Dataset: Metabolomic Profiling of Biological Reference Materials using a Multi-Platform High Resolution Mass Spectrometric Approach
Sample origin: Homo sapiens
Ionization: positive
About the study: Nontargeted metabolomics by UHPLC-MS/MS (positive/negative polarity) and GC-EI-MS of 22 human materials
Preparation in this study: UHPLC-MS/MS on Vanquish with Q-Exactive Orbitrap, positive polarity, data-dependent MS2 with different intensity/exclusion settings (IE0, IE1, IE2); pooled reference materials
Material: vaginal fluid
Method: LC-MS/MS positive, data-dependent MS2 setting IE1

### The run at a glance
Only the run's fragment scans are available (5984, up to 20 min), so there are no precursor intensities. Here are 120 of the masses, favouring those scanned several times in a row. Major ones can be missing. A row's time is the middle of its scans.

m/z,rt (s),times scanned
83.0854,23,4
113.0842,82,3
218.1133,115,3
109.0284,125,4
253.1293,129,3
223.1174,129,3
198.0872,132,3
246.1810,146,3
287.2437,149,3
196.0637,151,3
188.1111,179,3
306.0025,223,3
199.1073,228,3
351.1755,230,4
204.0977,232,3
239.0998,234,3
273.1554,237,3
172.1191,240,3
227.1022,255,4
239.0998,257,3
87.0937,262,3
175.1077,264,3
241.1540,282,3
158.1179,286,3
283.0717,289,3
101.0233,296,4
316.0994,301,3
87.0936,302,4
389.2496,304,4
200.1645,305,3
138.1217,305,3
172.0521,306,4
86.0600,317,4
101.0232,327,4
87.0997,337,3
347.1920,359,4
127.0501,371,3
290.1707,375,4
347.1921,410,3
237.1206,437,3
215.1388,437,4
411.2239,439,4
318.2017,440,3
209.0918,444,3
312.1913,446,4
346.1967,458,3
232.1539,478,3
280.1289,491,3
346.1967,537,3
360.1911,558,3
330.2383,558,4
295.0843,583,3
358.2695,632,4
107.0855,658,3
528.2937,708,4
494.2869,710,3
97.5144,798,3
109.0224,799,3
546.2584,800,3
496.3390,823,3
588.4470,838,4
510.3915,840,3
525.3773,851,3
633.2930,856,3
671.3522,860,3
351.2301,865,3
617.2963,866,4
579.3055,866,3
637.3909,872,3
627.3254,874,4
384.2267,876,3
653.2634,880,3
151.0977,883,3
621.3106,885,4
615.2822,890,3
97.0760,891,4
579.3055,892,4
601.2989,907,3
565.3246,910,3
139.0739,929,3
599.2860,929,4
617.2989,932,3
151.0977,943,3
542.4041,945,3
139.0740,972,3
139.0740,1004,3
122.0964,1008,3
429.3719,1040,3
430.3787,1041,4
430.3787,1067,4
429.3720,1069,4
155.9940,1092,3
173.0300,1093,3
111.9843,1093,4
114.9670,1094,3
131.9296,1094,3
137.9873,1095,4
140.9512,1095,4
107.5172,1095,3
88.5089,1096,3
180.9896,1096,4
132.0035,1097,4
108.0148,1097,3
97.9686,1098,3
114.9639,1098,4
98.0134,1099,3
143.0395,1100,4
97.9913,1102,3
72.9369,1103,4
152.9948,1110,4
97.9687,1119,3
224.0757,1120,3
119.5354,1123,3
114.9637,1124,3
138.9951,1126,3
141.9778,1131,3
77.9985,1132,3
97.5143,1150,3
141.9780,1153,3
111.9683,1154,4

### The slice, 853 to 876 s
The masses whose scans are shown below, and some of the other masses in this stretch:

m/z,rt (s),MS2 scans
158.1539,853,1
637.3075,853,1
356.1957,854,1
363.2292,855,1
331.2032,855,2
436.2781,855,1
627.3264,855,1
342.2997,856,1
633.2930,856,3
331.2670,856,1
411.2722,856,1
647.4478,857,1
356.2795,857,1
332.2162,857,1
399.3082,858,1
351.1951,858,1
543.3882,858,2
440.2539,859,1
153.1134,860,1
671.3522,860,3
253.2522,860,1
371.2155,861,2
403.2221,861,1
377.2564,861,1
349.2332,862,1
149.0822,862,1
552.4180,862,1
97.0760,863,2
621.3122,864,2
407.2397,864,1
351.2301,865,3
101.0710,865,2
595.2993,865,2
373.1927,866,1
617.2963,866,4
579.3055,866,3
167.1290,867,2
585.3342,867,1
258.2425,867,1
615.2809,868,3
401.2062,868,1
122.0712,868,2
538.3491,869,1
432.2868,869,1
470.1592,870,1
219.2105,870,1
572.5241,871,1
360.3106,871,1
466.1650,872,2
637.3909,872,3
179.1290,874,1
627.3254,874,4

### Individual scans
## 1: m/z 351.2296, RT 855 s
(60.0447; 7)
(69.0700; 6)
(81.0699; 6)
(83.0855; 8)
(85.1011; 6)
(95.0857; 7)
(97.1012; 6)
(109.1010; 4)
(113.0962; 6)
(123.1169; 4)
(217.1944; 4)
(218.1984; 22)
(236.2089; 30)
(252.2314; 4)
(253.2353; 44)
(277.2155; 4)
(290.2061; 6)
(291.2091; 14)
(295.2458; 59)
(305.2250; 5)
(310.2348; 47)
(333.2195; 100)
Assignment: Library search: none. Formula: undetermined. Neutral losses: H2O to 333.2195, C2H4O2 to 291.2091. By mass alone: 113.0962 C7H13O+, 97.1012 C7H13+, 95.0857 C7H11+, 85.1011 C6H13+, 83.0855 C6H11+, 81.0699 C6H9+, 69.0700 C5H9+, 60.0447 C2H6NO+.

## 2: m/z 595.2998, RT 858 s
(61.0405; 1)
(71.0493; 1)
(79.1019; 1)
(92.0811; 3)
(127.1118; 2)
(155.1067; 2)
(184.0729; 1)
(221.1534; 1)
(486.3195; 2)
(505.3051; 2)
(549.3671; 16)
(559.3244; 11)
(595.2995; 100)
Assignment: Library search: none. Formula: undetermined. Neutral losses: HCl to 559.3244. By mass alone: 155.1067 C9H15O2+, 127.1118 C8H15O+, 71.0493 C4H7O+.

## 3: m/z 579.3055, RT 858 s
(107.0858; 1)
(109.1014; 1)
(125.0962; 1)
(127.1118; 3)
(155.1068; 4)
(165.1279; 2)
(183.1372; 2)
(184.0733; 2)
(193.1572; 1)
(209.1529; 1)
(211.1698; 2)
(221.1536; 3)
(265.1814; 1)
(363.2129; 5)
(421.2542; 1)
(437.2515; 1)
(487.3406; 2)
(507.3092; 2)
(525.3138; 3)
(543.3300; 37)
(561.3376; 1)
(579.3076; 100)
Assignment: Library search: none. Formula: undetermined. Neutral losses: HCl to 543.3300. By mass alone: 165.1279 C11H17O+, 155.1068 C9H15O2+, 127.1118 C8H15O+.

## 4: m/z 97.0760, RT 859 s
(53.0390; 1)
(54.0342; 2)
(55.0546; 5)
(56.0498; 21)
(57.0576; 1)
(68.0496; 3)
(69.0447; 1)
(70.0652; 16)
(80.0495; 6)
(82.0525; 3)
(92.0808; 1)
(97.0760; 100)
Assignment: Composition C5H9N2+; not identified further.
Annotated peaks: 97.0760 C5H9N2+ (precursor); 80.0495 C5H6N+; 70.0652 C4H8N+; 68.0496 C4H6N+; 56.0498 C3H6N+; 55.0546 C4H7+; 54.0342 C3H4N+; 53.0390 C4H5+

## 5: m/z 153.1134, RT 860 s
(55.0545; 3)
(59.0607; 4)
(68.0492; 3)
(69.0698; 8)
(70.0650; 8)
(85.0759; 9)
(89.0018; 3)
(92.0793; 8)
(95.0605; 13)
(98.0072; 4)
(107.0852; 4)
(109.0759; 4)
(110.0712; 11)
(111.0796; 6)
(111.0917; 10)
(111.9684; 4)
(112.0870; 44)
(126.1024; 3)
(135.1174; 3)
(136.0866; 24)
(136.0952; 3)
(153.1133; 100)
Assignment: Composition C7H13N4+; not identified further.
Annotated peaks: 153.1133 C7H13N4+ (precursor); 136.0866 C7H10N3+; 126.1024 C6H12N3+; 112.0870 C5H10N3+; 111.0917 C6H11N2+; 110.0712 C5H8N3+; 109.0759 C6H9N2+; 95.0605 C5H7N2+; 85.0759 C4H9N2+; 70.0650 C4H8N+; 69.0698 C5H9+; 68.0492 C4H6N+; 59.0607 C2H7N2+; 55.0545 C4H7+

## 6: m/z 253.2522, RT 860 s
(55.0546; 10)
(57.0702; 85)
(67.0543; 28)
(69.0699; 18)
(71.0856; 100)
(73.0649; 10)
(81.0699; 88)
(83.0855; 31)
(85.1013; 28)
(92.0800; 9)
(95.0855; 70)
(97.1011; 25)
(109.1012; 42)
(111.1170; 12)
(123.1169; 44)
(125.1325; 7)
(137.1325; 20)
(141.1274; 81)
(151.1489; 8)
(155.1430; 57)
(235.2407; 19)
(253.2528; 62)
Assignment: Composition C17H33O+; not identified further. Class: Fatty Acyls.
Annotated peaks: 253.2528 C17H33O+ (precursor); 155.1430 C10H19O+; 151.1489 C11H19+; 141.1274 C9H17O+; 137.1325 C10H17+; 125.1325 C9H17+; 123.1169 C9H15+; 111.1170 C8H15+; 109.1012 C8H13+; 97.1011 C7H13+; 95.0855 C7H11+; 85.1013 C6H13+; 83.0855 C6H11+; 81.0699 C6H9+; 73.0649 C4H9O+; 71.0856 C5H11+; 69.0699 C5H9+; 67.0543 C5H7+; 57.0702 C4H9+; 55.0546 C4H7+

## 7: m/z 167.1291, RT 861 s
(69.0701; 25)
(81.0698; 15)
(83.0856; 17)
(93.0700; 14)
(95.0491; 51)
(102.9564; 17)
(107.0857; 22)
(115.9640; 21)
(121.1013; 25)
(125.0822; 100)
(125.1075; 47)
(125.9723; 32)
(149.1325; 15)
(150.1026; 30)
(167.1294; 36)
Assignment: Composition C8H15N4+; not identified further.
Annotated peaks: 167.1294 C8H15N4+ (precursor); 150.1026 C8H12N3+; 125.1075 C7H13N2+; 125.0822 C5H9N4+; 83.0856 C6H11+; 81.0698 C6H9+; 69.0701 C5H9+

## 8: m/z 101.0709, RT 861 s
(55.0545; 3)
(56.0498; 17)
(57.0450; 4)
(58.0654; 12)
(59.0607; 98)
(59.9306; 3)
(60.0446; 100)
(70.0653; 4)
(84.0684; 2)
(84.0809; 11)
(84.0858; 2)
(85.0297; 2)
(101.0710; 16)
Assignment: Tentative composition C4H9N2O+.
Annotated peaks: 101.0710 C4H9N2O+ (precursor); 60.0446 C2H6NO+; 59.0607 C2H7N2+; 58.0654 C3H8N+; 56.0498 C3H6N+

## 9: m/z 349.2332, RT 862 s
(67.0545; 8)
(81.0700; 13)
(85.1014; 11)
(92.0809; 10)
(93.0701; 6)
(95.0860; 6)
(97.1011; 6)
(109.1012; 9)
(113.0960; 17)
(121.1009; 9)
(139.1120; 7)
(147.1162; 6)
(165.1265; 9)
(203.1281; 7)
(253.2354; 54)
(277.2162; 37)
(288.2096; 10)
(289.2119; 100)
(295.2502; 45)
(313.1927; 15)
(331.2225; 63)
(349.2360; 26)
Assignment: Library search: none. Formula: undetermined. Neutral losses: H2O to 331.2225, C2H4O2 to 289.2119. By mass alone: 147.1162 C11H15+, 139.1120 C9H15O+, 121.1009 C9H13+, 113.0960 C7H13O+, 109.1012 C8H13+, 97.1011 C7H13+, 95.0860 C7H11+, 93.0701 C7H9+, 85.1014 C6H13+, 81.0700 C6H9+, 67.0545 C5H7+.

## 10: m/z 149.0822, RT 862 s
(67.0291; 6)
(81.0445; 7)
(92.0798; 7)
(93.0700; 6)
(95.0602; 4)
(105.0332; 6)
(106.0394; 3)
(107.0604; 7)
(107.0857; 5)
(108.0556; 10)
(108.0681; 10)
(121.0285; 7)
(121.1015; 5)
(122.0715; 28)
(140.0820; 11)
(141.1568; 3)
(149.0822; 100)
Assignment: Composition C7H9N4+; not identified further.
Annotated peaks: 149.0822 C7H9N4+ (precursor); 122.0715 C6H8N3+; 108.0681 C6H8N2+•; 108.0556 C5H6N3+; 107.0604 C6H7N2+; 106.0394 C5H4N3+; 95.0602 C5H7N2+; 81.0445 C4H5N2+; 67.0291 C3H3N2+

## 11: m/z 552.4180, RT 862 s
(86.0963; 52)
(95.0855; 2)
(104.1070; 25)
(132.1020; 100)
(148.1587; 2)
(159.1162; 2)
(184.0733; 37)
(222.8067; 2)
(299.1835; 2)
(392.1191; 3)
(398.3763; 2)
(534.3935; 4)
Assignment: C32H59NO4P+; most likely C32H58NO4P as [M+H]+. No structure assigned.
Annotated peaks: 184.0733 C5H15NO4P+; 104.1070 C5H14NO+; 86.0963 C5H12N+
Ranked candidates for C32H58NO4P [M+H]+: Cholesteryl-phosphorylcholine, CC(C)CCCC(C)C1CCC2C3CC=C4CC(OP(=O)([O-])OCC[N+](C)(C)C)CCC4(C)C3CCC12C (0.44); other (0.56)

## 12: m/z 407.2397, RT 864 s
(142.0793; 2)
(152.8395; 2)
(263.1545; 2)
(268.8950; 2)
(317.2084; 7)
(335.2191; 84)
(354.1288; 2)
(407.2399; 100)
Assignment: Tentative composition C21H36NaO6+.
Annotated peaks: 407.2399 C21H36NaO6+ (precursor); 335.2191 C18H32NaO4+; 317.2084 C18H30NaO3+

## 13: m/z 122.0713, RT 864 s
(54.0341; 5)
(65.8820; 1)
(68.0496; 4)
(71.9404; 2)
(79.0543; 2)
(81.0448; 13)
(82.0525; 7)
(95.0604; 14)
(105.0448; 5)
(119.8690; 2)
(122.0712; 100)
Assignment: Composition C6H8N3+; not identified further.
Annotated peaks: 122.0712 C6H8N3+ (precursor); 105.0448 C6H5N2+; 95.0604 C5H7N2+; 81.0448 C4H5N2+; 68.0496 C4H6N+; 54.0341 C3H4N+

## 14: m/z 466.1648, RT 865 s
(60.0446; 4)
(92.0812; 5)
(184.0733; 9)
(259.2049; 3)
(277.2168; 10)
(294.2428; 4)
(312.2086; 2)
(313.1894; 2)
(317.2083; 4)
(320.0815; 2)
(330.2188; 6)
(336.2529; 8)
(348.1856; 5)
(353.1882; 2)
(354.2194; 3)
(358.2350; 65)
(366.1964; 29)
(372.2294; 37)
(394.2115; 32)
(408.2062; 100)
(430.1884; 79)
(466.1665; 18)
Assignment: Tentative composition C20H36Cl3NNaO3+. This ion alone may not settle the call.
Annotated peaks: 466.1665 C20H36Cl3NNaO3+ (precursor); 430.1884 C20H35Cl2NNaO3+; 408.2062 C20H36Cl2NO3+; 366.1964 C18H34Cl2NO2+; 348.1856 C18H32Cl2NO+; 330.2188 C18H33ClNO2+

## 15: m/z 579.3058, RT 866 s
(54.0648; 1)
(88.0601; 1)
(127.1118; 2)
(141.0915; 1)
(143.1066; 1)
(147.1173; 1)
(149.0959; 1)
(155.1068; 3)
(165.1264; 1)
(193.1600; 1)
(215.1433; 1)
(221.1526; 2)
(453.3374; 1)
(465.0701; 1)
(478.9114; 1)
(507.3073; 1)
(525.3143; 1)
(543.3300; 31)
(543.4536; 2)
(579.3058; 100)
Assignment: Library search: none. Formula: undetermined. Neutral losses: HCl to 543.3300. By mass alone: 155.1068 C9H15O2+, 127.1118 C8H15O+.

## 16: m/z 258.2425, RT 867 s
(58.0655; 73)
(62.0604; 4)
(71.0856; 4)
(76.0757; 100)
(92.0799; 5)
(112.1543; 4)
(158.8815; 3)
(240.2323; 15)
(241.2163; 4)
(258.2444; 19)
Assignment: C15H32NO2+; most likely C15H31NO2 as [M+H]+. No structure assigned. Class: Fatty Acyls.
Annotated peaks: 258.2444 C15H32NO2+ (precursor); 241.2163 C15H29O2+; 240.2323 C15H30NO+; 76.0757 C3H10NO+; 58.0655 C3H8N+

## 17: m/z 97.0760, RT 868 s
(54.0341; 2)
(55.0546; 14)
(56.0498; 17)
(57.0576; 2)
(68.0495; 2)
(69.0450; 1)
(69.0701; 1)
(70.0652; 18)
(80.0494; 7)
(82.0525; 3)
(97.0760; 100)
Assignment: Composition C5H9N2+; not identified further.
Annotated peaks: 97.0760 C5H9N2+ (precursor); 80.0494 C5H6N+; 70.0652 C4H8N+; 69.0450 C3H5N2+; 68.0495 C4H6N+; 56.0498 C3H6N+; 55.0546 C4H7+; 54.0341 C3H4N+

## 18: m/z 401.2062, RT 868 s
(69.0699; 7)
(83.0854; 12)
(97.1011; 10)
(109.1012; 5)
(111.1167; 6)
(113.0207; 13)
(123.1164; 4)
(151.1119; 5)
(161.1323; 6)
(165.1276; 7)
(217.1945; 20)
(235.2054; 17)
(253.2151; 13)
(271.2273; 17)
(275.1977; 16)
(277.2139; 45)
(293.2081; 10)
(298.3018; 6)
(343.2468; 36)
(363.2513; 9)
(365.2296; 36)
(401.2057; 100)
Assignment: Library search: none. Formula: undetermined. Neutral losses: HCl to 365.2296. By mass alone: 165.1276 C11H17O+, 161.1323 C12H17+, 151.1119 C10H15O+, 123.1164 C9H15+, 111.1167 C8H15+, 109.1012 C8H13+, 97.1011 C7H13+, 83.0854 C6H11+, 69.0699 C5H9+.

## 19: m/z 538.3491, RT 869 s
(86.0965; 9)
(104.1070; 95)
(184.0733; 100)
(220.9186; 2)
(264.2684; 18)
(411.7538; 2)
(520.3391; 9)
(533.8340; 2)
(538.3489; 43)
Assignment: [M+H]+ of LPC 18:1;O, C26H52NO8P.
Annotated peaks: 538.3489 C26H53NO8P+ (precursor); 520.3391 C26H51NO7P+; 264.2684 C18H34N+; 184.0733 C5H15NO4P+; 104.1070 C5H14NO+; 86.0965 C5H12N+

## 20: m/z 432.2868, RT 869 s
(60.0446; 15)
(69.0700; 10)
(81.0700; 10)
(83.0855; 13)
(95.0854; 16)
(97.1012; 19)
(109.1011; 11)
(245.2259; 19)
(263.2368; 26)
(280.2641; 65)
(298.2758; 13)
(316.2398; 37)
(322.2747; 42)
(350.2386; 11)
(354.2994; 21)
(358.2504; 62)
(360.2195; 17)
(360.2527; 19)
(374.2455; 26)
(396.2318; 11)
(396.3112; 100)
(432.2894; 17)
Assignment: Tentative composition C23H43ClNO4+.
Annotated peaks: 432.2894 C23H43ClNO4+ (precursor); 396.3112 C23H42NO4+; 374.2455 C20H37ClNO3+; 358.2504 C20H37ClNO2+; 354.2994 C21H40NO3+; 322.2747 C20H36NO2+; 316.2398 C18H35ClNO+; 280.2641 C18H34NO+; 263.2368 C18H31O+; 109.1011 C8H13+; 97.1012 C7H13+; 95.0854 C7H11+; 83.0855 C6H11+; 81.0700 C6H9+; 69.0700 C5H9+; 60.0446 C2H6NO+

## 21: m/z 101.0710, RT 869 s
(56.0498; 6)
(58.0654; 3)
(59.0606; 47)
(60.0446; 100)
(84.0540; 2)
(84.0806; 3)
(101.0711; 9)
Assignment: Composition C4H9N2O+; not identified further.
Annotated peaks: 101.0711 C4H9N2O+ (precursor); 60.0446 C2H6NO+; 59.0606 C2H7N2+; 56.0498 C3H6N+

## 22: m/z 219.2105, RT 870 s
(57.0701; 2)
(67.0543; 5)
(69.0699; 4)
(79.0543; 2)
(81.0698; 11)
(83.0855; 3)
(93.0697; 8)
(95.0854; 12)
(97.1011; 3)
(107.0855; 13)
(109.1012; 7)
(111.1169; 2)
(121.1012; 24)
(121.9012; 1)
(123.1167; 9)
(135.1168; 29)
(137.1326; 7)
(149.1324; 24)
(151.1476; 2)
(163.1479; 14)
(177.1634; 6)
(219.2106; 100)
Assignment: Composition C16H27+; not identified further.
Annotated peaks: 219.2106 C16H27+ (precursor); 177.1634 C13H21+; 163.1479 C12H19+; 151.1476 C11H19+; 149.1324 C11H17+; 137.1326 C10H17+; 135.1168 C10H15+; 123.1167 C9H15+; 121.1012 C9H13+; 111.1169 C8H15+; 109.1012 C8H13+; 107.0855 C8H11+; 97.1011 C7H13+; 95.0854 C7H11+; 93.0697 C7H9+; 83.0855 C6H11+; 81.0698 C6H9+; 79.0543 C6H7+; 69.0699 C5H9+; 67.0543 C5H7+; 57.0701 C4H9+

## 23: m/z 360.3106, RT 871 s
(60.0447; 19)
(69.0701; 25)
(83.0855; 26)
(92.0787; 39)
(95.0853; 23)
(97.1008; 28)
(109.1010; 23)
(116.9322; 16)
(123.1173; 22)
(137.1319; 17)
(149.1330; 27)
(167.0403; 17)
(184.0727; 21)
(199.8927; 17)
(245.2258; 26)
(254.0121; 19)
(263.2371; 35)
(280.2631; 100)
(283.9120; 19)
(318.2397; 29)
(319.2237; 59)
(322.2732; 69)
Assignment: Tentative composition C20H42NO4+.
Annotated peaks: 280.2631 C18H34NO+; 263.2371 C18H31O+; 245.2258 C18H29+; 149.1330 C11H17+; 137.1319 C10H17+; 123.1173 C9H15+; 109.1010 C8H13+; 97.1008 C7H13+; 95.0853 C7H11+; 83.0855 C6H11+; 69.0701 C5H9+; 60.0447 C2H6NO+

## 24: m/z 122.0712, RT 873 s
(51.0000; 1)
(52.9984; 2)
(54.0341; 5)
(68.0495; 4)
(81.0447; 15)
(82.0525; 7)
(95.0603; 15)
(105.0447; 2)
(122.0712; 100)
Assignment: Composition C6H8N3+; not identified further.
Annotated peaks: 122.0712 C6H8N3+ (precursor); 105.0447 C6H5N2+; 95.0603 C5H7N2+; 81.0447 C4H5N2+; 68.0495 C4H6N+; 54.0341 C3H4N+

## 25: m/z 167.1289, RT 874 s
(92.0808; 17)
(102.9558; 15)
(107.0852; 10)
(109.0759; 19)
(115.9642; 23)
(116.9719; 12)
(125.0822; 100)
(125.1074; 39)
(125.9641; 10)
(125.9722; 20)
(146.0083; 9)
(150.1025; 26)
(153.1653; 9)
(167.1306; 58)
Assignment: Composition C8H15N4+; not identified further.
Annotated peaks: 167.1306 C8H15N4+ (precursor); 150.1025 C8H12N3+; 125.1074 C7H13N2+; 125.0822 C5H9N4+; 109.0759 C6H9N2+

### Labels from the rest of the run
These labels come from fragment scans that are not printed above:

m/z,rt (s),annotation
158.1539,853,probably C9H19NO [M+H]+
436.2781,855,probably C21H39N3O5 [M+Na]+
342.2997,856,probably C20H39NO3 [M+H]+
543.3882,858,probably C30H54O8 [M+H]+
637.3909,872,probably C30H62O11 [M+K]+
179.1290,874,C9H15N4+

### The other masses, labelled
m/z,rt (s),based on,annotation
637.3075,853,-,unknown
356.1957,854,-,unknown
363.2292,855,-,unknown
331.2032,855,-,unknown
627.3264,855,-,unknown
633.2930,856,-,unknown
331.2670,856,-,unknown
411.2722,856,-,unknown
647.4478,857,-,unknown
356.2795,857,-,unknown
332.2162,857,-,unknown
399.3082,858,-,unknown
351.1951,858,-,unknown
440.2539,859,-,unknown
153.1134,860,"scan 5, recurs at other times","C7H13N4+ (perhaps background, or a peak's tail)"
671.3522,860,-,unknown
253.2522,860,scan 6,C17H33O+
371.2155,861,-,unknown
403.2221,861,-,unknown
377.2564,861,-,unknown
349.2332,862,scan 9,unknown
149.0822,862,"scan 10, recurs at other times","C7H9N4+ (perhaps background, or a peak's tail)"
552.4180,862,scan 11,probably C32H58NO4P [M+H]+
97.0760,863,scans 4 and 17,C5H9N2+
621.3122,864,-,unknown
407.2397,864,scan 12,tentatively C21H36NaO6+
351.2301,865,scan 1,unknown
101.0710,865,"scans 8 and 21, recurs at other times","tentatively C4H9N2O+ (perhaps background, or a peak's tail)"
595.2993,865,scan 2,unknown
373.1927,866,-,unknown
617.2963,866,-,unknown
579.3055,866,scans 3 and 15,unknown
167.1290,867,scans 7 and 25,C8H15N4+
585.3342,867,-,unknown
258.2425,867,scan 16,probably C15H31NO2 [M+H]+
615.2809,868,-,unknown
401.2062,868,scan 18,unknown
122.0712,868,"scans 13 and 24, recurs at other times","C6H8N3+ (perhaps background, or a peak's tail)"
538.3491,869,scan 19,"LPC 18:1;O, C26H52NO8P [M+H]+"
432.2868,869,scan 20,tentatively C23H43ClNO4+
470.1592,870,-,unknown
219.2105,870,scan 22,C16H27+
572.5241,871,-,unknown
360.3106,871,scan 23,tentatively C20H42NO4+
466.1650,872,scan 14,tentatively C20H36Cl3NNaO3+
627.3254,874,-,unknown